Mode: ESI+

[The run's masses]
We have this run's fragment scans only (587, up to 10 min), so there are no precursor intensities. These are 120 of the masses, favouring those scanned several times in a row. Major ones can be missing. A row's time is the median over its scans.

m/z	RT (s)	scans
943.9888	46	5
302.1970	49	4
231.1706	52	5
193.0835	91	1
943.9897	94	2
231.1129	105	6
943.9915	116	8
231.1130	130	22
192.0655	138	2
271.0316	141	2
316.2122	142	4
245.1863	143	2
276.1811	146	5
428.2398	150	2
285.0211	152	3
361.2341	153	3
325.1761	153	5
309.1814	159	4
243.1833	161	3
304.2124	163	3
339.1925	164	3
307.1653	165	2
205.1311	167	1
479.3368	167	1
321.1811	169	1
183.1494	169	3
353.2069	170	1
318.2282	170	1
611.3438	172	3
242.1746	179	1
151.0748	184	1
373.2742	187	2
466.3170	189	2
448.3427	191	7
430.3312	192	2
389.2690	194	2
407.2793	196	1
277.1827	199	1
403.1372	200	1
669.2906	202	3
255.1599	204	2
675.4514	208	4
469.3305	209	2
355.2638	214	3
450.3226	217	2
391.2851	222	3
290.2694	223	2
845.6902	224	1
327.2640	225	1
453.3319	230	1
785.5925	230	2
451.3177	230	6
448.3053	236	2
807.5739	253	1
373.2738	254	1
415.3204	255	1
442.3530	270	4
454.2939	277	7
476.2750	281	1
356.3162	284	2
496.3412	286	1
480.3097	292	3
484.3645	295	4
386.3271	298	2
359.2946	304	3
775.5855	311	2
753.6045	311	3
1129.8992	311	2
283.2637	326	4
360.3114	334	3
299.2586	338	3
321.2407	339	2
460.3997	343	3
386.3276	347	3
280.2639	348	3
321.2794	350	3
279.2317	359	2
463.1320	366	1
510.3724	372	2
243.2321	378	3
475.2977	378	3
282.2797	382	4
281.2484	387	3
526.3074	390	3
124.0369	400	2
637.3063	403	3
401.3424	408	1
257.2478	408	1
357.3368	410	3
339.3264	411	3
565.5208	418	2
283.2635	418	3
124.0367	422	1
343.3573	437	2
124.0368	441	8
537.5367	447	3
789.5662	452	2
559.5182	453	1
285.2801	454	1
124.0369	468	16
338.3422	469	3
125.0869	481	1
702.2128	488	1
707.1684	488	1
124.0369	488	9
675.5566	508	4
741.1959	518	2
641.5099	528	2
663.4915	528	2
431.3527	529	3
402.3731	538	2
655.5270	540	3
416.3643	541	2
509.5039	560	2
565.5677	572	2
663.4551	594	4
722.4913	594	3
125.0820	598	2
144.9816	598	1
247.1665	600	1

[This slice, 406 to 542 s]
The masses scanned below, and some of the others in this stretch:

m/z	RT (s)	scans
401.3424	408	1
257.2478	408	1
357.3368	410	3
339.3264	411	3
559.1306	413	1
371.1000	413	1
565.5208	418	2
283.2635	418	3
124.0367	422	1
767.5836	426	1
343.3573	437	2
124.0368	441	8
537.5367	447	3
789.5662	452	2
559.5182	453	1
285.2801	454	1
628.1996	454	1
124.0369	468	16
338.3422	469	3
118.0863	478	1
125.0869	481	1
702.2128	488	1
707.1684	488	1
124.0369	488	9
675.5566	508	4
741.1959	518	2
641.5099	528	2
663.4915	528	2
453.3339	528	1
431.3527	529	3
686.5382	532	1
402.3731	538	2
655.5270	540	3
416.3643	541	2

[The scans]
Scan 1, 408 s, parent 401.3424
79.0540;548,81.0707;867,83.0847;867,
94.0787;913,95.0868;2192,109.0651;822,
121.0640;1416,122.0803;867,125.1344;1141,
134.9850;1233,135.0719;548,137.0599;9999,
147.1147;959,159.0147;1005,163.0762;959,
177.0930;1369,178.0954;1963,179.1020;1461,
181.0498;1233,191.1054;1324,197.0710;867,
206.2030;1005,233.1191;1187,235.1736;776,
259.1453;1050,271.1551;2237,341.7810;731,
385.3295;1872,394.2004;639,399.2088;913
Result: C27H45O2+; most likely C27H44O2 as [M+H]+. No structure assigned.

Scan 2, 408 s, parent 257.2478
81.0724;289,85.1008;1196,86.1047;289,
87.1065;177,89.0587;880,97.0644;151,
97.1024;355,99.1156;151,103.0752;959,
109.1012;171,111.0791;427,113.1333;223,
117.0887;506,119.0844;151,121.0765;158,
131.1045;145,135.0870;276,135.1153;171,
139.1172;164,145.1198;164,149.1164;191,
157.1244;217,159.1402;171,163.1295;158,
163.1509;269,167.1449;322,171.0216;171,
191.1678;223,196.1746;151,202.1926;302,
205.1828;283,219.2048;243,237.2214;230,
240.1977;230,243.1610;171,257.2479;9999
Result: The ion is C16H33O2+.

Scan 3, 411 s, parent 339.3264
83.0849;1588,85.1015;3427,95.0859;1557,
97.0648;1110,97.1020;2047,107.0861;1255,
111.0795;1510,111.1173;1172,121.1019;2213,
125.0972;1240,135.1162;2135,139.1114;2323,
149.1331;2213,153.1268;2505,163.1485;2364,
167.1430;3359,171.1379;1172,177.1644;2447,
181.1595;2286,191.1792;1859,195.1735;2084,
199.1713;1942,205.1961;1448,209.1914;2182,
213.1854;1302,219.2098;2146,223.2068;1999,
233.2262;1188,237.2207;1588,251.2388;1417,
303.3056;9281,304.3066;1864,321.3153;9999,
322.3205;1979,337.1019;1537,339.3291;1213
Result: The ion is C22H43O2+. Confidence 1.00. Class: Fatty Acyls.
Assigned peaks: 83.0849 C6H11+; 85.1015 C6H13+; 95.0859 C7H11+; 97.0648 C6H9O+; 97.1020 C7H13+; 107.0861 C8H11+; 111.0795 C7H11O+; 111.1173 C8H15+; 121.1019 C9H13+; 125.0972 C8H13O+; 135.1162 C10H15+; 139.1114 C9H15O+; 149.1331 C11H17+; 153.1268 C10H17O+ loss of C12H26O; 163.1485 C12H19+; 167.1430 C11H19O+ loss of C11H24O; 171.1379 C10H19O2+ loss of C12H24; 177.1644 C13H21+; 181.1595 C12H21O+ loss of C10H22O; 195.1735 C13H23O+ loss of C9H20O; 209.1914 C14H25O+ loss of C8H18O; 213.1854 C13H25O2+ loss of C9H18; 223.2068 C15H27O+ loss of C7H16O; 237.2207 C16H29O+ loss of C6H14O; 303.3056 C22H39+ loss of 2 H2O; 321.3153 C22H41O+ loss of H2O; 339.3291 C22H43O2+ (precursor)

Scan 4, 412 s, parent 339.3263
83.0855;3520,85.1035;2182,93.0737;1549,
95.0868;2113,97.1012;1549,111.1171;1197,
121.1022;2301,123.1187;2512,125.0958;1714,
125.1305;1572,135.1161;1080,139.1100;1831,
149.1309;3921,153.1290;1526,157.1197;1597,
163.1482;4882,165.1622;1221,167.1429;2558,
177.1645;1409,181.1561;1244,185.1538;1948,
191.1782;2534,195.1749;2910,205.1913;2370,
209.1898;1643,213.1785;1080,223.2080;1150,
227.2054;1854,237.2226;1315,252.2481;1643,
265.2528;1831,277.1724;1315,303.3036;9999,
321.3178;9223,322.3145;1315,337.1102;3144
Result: The ion is C22H43O2+.

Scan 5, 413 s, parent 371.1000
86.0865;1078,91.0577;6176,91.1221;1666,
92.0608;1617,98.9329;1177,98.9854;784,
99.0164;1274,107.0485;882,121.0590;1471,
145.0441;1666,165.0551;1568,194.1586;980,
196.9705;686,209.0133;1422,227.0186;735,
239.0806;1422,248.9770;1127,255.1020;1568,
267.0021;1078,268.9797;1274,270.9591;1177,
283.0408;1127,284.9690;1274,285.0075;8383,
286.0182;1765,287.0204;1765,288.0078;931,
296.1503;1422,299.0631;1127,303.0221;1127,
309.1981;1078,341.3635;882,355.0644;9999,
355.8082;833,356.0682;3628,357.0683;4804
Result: Reads as siloxane background ion. A better scan would help confirm this. Confidence 0.93.

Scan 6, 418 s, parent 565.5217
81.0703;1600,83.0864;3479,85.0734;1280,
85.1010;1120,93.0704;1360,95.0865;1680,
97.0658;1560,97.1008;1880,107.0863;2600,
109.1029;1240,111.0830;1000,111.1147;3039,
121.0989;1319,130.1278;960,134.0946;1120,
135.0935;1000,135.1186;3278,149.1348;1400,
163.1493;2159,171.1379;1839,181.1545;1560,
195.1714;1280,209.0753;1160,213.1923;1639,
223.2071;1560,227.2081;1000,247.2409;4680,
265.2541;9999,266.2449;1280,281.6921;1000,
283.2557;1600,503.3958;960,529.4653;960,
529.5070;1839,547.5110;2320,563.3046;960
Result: Best ion formula, uncertain: C36H69O4+. Confidence 0.52. Class: Fatty Acyls.
Assigned peaks: 81.0703 C6H9+; 83.0864 C6H11+; 85.1010 C6H13+; 93.0704 C7H9+; 95.0865 C7H11+; 97.0658 C6H9O+; 97.1008 C7H13+; 107.0863 C8H11+; 163.1493 C12H19+; 171.1379 C10H19O2+; 223.2071 C15H27O+; 247.2409 C18H31+; 265.2541 C18H33O+; 547.5110 C36H67O3+ loss of H2O

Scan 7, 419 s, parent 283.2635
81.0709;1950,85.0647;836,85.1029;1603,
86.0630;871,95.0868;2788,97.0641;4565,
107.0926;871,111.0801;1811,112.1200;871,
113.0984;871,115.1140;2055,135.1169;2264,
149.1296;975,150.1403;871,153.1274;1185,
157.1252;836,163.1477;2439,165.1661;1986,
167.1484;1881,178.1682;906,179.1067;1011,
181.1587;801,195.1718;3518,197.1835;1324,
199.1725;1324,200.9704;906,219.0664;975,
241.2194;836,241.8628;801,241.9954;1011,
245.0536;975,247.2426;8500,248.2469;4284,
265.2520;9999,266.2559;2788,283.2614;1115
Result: The ion is C18H35O2+. Confidence 1.00. Class: Lactones.
Assigned peaks: 81.0709 C6H9+; 85.0647 C5H9O+ loss of C13H26O; 97.0641 C6H9O+ loss of C12H26O; 111.0801 C7H11O+ loss of C11H24O; 135.1169 C10H15+; 153.1274 C10H17O+ loss of C8H18O; 181.1587 C12H21O+ loss of C6H14O; 247.2426 C18H31+ loss of 2 H2O; 265.2520 C18H33O+ loss of H2O; 283.2614 C18H35O2+ (precursor)
Ranked candidates for C18H34O2 [M+H]+: 5-tetradecyloxolan-2-one, CCCCCCCCCCCCCCC1CCC(=O)O1 22%; 13-hexyl-oxacyclotridecan-2-one, CCCCCCC1CCCCCCCCCCC(=O)O1 5%; other 73%

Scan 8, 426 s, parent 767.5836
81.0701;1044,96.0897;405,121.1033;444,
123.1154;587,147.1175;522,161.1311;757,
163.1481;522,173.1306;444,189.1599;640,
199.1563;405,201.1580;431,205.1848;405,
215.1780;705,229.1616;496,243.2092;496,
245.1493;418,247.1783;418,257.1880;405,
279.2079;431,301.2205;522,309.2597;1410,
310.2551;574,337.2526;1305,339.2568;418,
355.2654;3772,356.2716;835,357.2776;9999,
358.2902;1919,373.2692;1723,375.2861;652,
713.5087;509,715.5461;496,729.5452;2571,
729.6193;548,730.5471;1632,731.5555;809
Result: C48H79O7+; most likely C48H78O7 as [M+H]+. No structure assigned. Confidence 0.84. Class: Steroids and steroid derivatives.
Assigned peaks: 81.0701 C6H9+; 147.1175 C11H15+; 163.1481 C12H19+; 215.1780 C16H23+; 243.2092 C18H27+; 309.2597 C23H33+; 337.2526 C24H33O+; 355.2654 C24H35O2+; 357.2776 C24H37O2+; 715.5461 C44H75O7+ loss of C4H4
Ranked candidates for C48H78O7 [M+H]+: CC(CCC(=O)OC1CCC2(C)C(C1)CC(O)C1C2CCC2(C)C(C(C)CCC(=O)O)CCC12)C1CCC2C3C(O)CC4CC(O)CCC4(C)C3CCC12C 20%; CC(CCC(=O)OC1CCC2(C)C(CCC3C2CC(O)C2(C)C(C(C)CCC(=O)O)CCC32)C1)C1CCC2C3C(O)CC4CC(O)CCC4(C)C3CCC12C 5%; CC(CCC(=O)OC(=O)CCC(C)C1CCC2C3C(O)CC4CC(O)CCC4(C)C3CCC12C)C1CCC2C3C(O)CC4CC(O)CCC4(C)C3CCC12C 5%; CC(CCC(=O)OC1CCC2(C)C(CCC3C2CC(O)C2(C)C(C(C)CCC(=O)O)CCC32)C1)C1CCC2C3CCC4CC(O)CCC4(C)C3CC(O)C12C 4%; CC(CCC(=O)OC1CCC2(C)C(C1)C(O)CC1C3CCC(C(C)CCC(=O)O)C3(C)CCC12)C1CCC2C3CC(O)C4CC(O)CCC4(C)C3CCC12C 4%; other 62%

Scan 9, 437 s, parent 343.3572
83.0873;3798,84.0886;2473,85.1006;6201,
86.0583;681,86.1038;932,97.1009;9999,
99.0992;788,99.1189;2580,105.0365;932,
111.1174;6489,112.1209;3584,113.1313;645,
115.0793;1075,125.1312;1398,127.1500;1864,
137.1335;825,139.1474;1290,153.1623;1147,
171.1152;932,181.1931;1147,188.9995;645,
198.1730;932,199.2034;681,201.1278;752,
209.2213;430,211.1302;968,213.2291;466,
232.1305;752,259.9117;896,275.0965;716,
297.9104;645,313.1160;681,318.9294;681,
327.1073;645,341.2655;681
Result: C22H47O2+; most likely C22H46O2 as [M+H]+. No structure assigned. Confidence 0.91. Class: Fatty Acyls.
Assigned peaks: 85.1006 C6H13+; 97.1009 C7H13+; 111.1174 C8H15+; 137.1335 C10H17+; 139.1474 C10H19+

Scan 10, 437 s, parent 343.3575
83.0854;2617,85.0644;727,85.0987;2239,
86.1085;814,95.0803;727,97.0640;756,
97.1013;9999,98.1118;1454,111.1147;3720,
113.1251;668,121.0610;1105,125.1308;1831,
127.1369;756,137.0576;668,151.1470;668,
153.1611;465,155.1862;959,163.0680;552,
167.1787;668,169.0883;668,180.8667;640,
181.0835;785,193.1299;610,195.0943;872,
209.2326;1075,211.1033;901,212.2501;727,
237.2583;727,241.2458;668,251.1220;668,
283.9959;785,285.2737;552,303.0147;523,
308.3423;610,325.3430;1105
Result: Best ion formula, uncertain: C22H47O2+. Confidence 0.52.
Assigned peaks: 83.0854 C6H11+; 85.0644 C5H9O+; 97.1013 C7H13+; 151.1470 C11H19+; 167.1787 C12H23+
Ranked candidates for C22H46O2 [M+H]+: 1,22-Docosanediol, OCCCCCCCCCCCCCCCCCCCCCCO 9%; docosane-1,13-diol, CCCCCCCCCC(O)CCCCCCCCCCCCO 6%; 1,2-docosanediol, CCCCCCCCCCCCCCCCCCCCC(O)CO 5%; docosane-1,6-diol, CCCCCCCCCCCCCCCCC(O)CCCCCO 5%; docosane-1,18-diol, CCCCC(O)CCCCCCCCCCCCCCCCCO 4%; other 71%

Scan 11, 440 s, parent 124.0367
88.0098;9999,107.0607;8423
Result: Best ion formula, uncertain: C4H7NNaO2+. A better scan would help confirm this.

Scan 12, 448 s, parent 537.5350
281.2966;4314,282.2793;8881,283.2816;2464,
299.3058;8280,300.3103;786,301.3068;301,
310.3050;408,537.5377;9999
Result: [M+H]+ of C34H68N2O2; a weak lead is N-[2-(hexadecanoylamino)ethyl]hexadecanamide, CCCCCCCCCCCCCCCC(=O)NCCNC(=O)CCCCCCCCCCCCCCC or something close to it. Confidence 0.63. Class: Fatty Acyls. A better scan would help confirm this.
Assigned peaks: 281.2966 C18H37N2+; 282.2793 C18H36NO+; 299.3058 C18H39N2O+; 537.5377 C34H69N2O2+ (precursor)

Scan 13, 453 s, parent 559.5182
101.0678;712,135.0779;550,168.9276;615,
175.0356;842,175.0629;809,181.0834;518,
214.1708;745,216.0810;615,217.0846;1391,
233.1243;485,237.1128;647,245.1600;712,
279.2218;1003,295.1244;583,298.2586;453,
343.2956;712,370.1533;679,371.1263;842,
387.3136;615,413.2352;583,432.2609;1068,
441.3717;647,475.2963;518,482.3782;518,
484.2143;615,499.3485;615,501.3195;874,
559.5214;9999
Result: The ion is C34H68N2NaO2+. Another ion of the same compound would help confirm this.

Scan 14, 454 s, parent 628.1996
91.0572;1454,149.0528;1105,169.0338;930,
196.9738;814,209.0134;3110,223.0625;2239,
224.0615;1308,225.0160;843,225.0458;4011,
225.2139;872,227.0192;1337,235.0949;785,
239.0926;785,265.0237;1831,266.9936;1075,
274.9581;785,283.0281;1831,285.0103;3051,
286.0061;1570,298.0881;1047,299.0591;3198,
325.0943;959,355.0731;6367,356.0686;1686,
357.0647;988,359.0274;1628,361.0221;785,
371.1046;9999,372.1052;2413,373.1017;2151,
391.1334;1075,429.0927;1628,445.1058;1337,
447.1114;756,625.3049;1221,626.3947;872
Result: Reads as siloxane background ion. A better scan would help confirm this. Confidence 0.93.

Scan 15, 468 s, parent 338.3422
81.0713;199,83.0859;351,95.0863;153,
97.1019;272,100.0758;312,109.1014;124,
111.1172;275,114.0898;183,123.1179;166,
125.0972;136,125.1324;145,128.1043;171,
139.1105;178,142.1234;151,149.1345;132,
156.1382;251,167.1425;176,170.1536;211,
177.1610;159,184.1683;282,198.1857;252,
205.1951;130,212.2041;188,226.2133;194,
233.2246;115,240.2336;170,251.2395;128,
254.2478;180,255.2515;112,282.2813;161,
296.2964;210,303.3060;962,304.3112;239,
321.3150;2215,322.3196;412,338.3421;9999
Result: C22H44NO+; most likely C22H43NO as [M+H]+. No structure assigned. Confidence 0.97. Class: Fatty Acyls.
Assigned peaks: 83.0859 C6H11+; 95.0863 C7H11+; 97.1019 C7H13+; 100.0758 C5H10NO+; 109.1014 C8H13+; 111.1172 C8H15+; 123.1179 C9H15+; 125.0972 C8H13O+; 125.1324 C9H17+; 142.1234 C8H16NO+ loss of C14H28; 156.1382 C9H18NO+ loss of C13H26; 167.1425 C11H19O+ loss of C11H25N; 170.1536 C10H20NO+ loss of C12H24; 184.1683 C11H22NO+ loss of C11H22; 198.1857 C12H24NO+ loss of C10H20; 240.2336 C15H30NO+ loss of C7H14; 254.2478 C16H32NO+ loss of C6H12; 296.2964 C19H38NO+ loss of C3H6; 303.3060 C22H39+ loss of H2O + NH3; 321.3150 C22H41O+ loss of NH3; 338.3421 C22H44NO+ (precursor)

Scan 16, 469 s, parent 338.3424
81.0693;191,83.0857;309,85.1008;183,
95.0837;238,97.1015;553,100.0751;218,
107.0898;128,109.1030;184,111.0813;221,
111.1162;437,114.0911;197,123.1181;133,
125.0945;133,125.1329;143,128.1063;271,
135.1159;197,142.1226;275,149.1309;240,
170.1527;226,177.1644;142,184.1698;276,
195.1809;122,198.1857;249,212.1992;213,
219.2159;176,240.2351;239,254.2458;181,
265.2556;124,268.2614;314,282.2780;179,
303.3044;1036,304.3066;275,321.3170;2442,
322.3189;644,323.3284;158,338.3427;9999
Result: C22H44NO+; most likely C22H43NO as [M+H]+. No structure assigned. Confidence 0.96. Class: Fatty Acyls.
Assigned peaks: 81.0693 C6H9+; 83.0857 C6H11+; 85.1008 C6H13+; 97.1015 C7H13+; 100.0751 C5H10NO+; 111.0813 C7H11O+; 111.1162 C8H15+; 114.0911 C6H12NO+; 125.1329 C9H17+; 128.1063 C7H14NO+; 135.1159 C10H15+; 142.1226 C8H16NO+ loss of C14H28; 170.1527 C10H20NO+ loss of C12H24; 177.1644 C13H21+; 184.1698 C11H22NO+ loss of C11H22; 198.1857 C12H24NO+ loss of C10H20; 282.2780 C18H36NO+ loss of C4H8; 303.3044 C22H39+ loss of H2O + NH3; 321.3170 C22H41O+ loss of NH3; 338.3427 C22H44NO+ (precursor)

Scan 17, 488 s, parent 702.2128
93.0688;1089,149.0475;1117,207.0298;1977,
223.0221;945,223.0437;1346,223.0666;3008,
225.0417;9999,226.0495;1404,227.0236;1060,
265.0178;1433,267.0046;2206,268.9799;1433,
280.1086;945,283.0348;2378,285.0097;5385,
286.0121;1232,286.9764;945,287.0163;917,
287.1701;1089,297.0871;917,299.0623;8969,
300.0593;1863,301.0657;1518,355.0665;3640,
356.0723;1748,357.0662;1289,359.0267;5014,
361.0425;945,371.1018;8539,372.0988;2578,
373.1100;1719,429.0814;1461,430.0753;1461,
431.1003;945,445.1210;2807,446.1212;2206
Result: Reads as siloxane background ion. A better scan would help confirm this. Confidence 0.93.

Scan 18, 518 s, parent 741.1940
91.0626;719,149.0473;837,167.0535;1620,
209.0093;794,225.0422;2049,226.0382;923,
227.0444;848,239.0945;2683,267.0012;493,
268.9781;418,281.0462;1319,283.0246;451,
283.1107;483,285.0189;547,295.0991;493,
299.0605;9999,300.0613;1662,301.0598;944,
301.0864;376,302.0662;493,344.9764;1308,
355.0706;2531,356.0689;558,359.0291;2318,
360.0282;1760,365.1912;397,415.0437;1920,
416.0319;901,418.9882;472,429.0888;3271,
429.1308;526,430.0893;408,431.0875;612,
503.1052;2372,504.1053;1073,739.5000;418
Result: Reads as siloxane background ion. Confidence 0.95.

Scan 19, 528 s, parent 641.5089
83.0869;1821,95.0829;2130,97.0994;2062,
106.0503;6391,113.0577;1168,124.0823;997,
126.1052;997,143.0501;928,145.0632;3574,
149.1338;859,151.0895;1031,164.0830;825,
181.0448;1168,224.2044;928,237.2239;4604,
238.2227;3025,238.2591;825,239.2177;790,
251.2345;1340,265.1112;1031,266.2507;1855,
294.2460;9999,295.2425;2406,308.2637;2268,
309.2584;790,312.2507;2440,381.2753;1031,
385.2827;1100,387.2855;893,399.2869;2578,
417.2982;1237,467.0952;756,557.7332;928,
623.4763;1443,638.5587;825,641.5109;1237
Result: Best ion formula, uncertain: C36H69N2O7+. A better scan would help confirm this. Much of the strong signal is not assigned to this ion.

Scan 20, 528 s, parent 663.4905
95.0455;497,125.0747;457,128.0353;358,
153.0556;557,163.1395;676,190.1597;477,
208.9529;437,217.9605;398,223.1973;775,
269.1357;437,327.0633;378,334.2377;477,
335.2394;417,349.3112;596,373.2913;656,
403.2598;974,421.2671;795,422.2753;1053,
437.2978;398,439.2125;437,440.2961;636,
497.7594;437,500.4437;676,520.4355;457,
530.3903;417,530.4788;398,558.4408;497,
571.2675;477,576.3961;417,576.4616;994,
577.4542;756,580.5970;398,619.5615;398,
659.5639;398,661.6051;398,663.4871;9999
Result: [M+Na]+ of C36H68N2O7; a weak lead is CCCCCCCCCCCCCCCCCC(=O)OC(CCCCCC)CCCCCC(=O)NCC(=O)NC(CO)C(=O)O or something close to it. Confidence 0.52. Class: Carboxylic acids and derivatives. Another ion of the same compound would help confirm this.
Assigned peaks: 128.0353 C5H6NO3+; 153.0556 C8H9O3+; 190.1597 C13H20N+; 334.2377 C20H32NO3+; 349.3112 C23H41O2+; 421.2671 C21H38N2NaO5+; 437.2978 C22H42N2NaO5+; 440.2961 C22H43NNaO6+; 530.4788 C31H64NO5+ loss of C5H4NNaO2; 558.4408 C34H58N2O4+•; 576.3961 C32H57NaO7+•; 663.4871 C36H68N2NaO7+ (precursor)

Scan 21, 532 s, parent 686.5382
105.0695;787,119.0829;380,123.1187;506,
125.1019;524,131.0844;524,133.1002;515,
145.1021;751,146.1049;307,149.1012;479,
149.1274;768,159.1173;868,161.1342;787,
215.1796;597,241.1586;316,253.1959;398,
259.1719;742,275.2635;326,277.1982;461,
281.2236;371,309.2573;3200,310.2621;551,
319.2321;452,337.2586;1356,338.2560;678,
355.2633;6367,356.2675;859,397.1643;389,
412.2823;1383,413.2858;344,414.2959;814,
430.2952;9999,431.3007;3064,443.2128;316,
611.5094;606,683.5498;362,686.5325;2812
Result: C42H72NO6+; most likely C42H71NO6 as [M+H]+. No structure assigned. Confidence 0.83. Class: Steroids and steroid derivatives. A better scan would help confirm this.
Assigned peaks: 105.0695 C8H9+; 131.0844 C10H11+; 133.1002 C10H13+; 145.1021 C11H13+; 159.1173 C12H15+; 215.1796 C16H23+; 309.2573 C23H33+; 337.2586 C17H37O6+; 338.2560 C16H36NO6+; 355.2633 C24H35O2+; 430.2952 C26H40NO4+; 686.5325 C42H72NO6+ (precursor)
Ranked candidates for C42H71NO6 [M+H]+: CCCCCCCCCCCCCCCC(=O)OC1CCC2(C)C(CCC3C2CC(=O)C2(C)C(C(C)CCC(=O)NCC(=O)O)CCC32)C1 (in silico) 17%; other 83%

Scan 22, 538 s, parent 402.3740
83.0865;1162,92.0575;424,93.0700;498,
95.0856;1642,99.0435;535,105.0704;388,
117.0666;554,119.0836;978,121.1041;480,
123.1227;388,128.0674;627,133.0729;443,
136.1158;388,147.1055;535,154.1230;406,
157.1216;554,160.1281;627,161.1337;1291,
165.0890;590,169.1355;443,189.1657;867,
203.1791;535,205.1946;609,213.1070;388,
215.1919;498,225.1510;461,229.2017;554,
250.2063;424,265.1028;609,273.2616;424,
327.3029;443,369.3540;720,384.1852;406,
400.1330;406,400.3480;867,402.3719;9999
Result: Best ion formula, uncertain: C27H48NO+.

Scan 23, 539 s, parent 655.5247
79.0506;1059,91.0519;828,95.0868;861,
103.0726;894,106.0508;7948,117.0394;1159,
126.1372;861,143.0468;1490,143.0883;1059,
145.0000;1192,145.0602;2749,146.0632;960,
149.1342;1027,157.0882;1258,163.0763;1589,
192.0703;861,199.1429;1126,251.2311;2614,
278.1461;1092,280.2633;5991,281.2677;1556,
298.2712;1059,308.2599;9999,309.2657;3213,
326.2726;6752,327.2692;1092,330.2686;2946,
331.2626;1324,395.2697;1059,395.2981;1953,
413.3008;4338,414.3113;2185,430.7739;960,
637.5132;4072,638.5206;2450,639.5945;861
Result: C37H71N2O7+; most likely C37H70N2O7 as [M+H]+. No structure assigned. Confidence 0.99. Class: Carboxylic acids and derivatives.
Assigned peaks: 106.0508 C3H8NO3+; 145.0000 C4H3NO5+•; 145.0602 C5H9N2O3+; 157.0882 C11H11N+•; 163.0763 C10H11O2+; 199.1429 C10H19N2O2+; 280.2633 C18H34NO+; 308.2599 C19H34NO2+; 326.2726 C22H34N2+•; 327.2692 C23H35O+; 330.2686 C21H34N2O+•; 331.2626 C22H35O2+; 395.2981 C20H43O7+; 413.3008 C22H41N2O5+; 637.5132 C37H69N2O6+ loss of H2O; 638.5206 C37H70N2O6+•

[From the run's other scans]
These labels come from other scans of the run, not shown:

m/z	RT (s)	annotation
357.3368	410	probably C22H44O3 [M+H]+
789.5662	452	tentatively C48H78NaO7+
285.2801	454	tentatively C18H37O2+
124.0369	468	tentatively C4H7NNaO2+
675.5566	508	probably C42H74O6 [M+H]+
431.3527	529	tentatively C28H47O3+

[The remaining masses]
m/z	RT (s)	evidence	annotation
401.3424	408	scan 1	probably C27H44O2 [M+H]+
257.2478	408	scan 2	probably C16H33O2+
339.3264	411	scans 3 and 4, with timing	probably [M+H-H2O]+ of the molecule that gives 357.3368 (C22H44O3)
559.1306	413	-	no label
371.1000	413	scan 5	probably a siloxane background ion
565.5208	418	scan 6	tentatively C36H69O4+
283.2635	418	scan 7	C18H35O2+
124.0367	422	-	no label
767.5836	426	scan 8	probably C48H78O7 [M+H]+
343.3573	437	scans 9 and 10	probably C22H46O2 [M+H]+
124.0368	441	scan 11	tentatively C4H7NNaO2+
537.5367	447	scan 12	tentatively N-[2-(hexadecanoylamino)ethyl]hexadecanamide or an isomer, C34H68N2O2 [M+H]+, usually a lab contaminant
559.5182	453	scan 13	probably C34H68N2NaO2+
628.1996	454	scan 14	probably a siloxane background ion
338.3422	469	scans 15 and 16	probably C22H43NO [M+H]+
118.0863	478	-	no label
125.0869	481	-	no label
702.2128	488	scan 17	probably a siloxane background ion
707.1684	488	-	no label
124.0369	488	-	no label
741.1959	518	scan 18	probably a siloxane background ion
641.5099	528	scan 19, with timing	probably [M+H]+ of the molecule that gives 663.4915 (C36H68N2O7)
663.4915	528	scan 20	tentatively CCCCCCCCCCCCCCCCCC(=O)OC(CCCCCC)CCCCCC(=O)NCC(=O)NC(CO)C(=O)O or an isomer, C36H68N2O7 [M+Na]+
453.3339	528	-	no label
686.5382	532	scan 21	probably C42H71NO6 [M+H]+
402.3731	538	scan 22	tentatively C27H48NO+
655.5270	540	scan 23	probably C37H70N2O7 [M+H]+
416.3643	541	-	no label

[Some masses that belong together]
- At 410 s, 2 masses probably come from one molecule, C22H44O3: 357.3368 [M+H]+ and 339.3264 [M+H-H2O]+.
- At 528 s, 2 masses probably come from one molecule, tentatively CCCCCCCCCCCCCCCCCC(=O)OC(CCCCCC)CCCCCC(=O)NCC(=O)NC(CO)C(=O)O or an isomer (C36H68N2O7): 663.4915 [M+Na]+ and 641.5099 [M+H]+.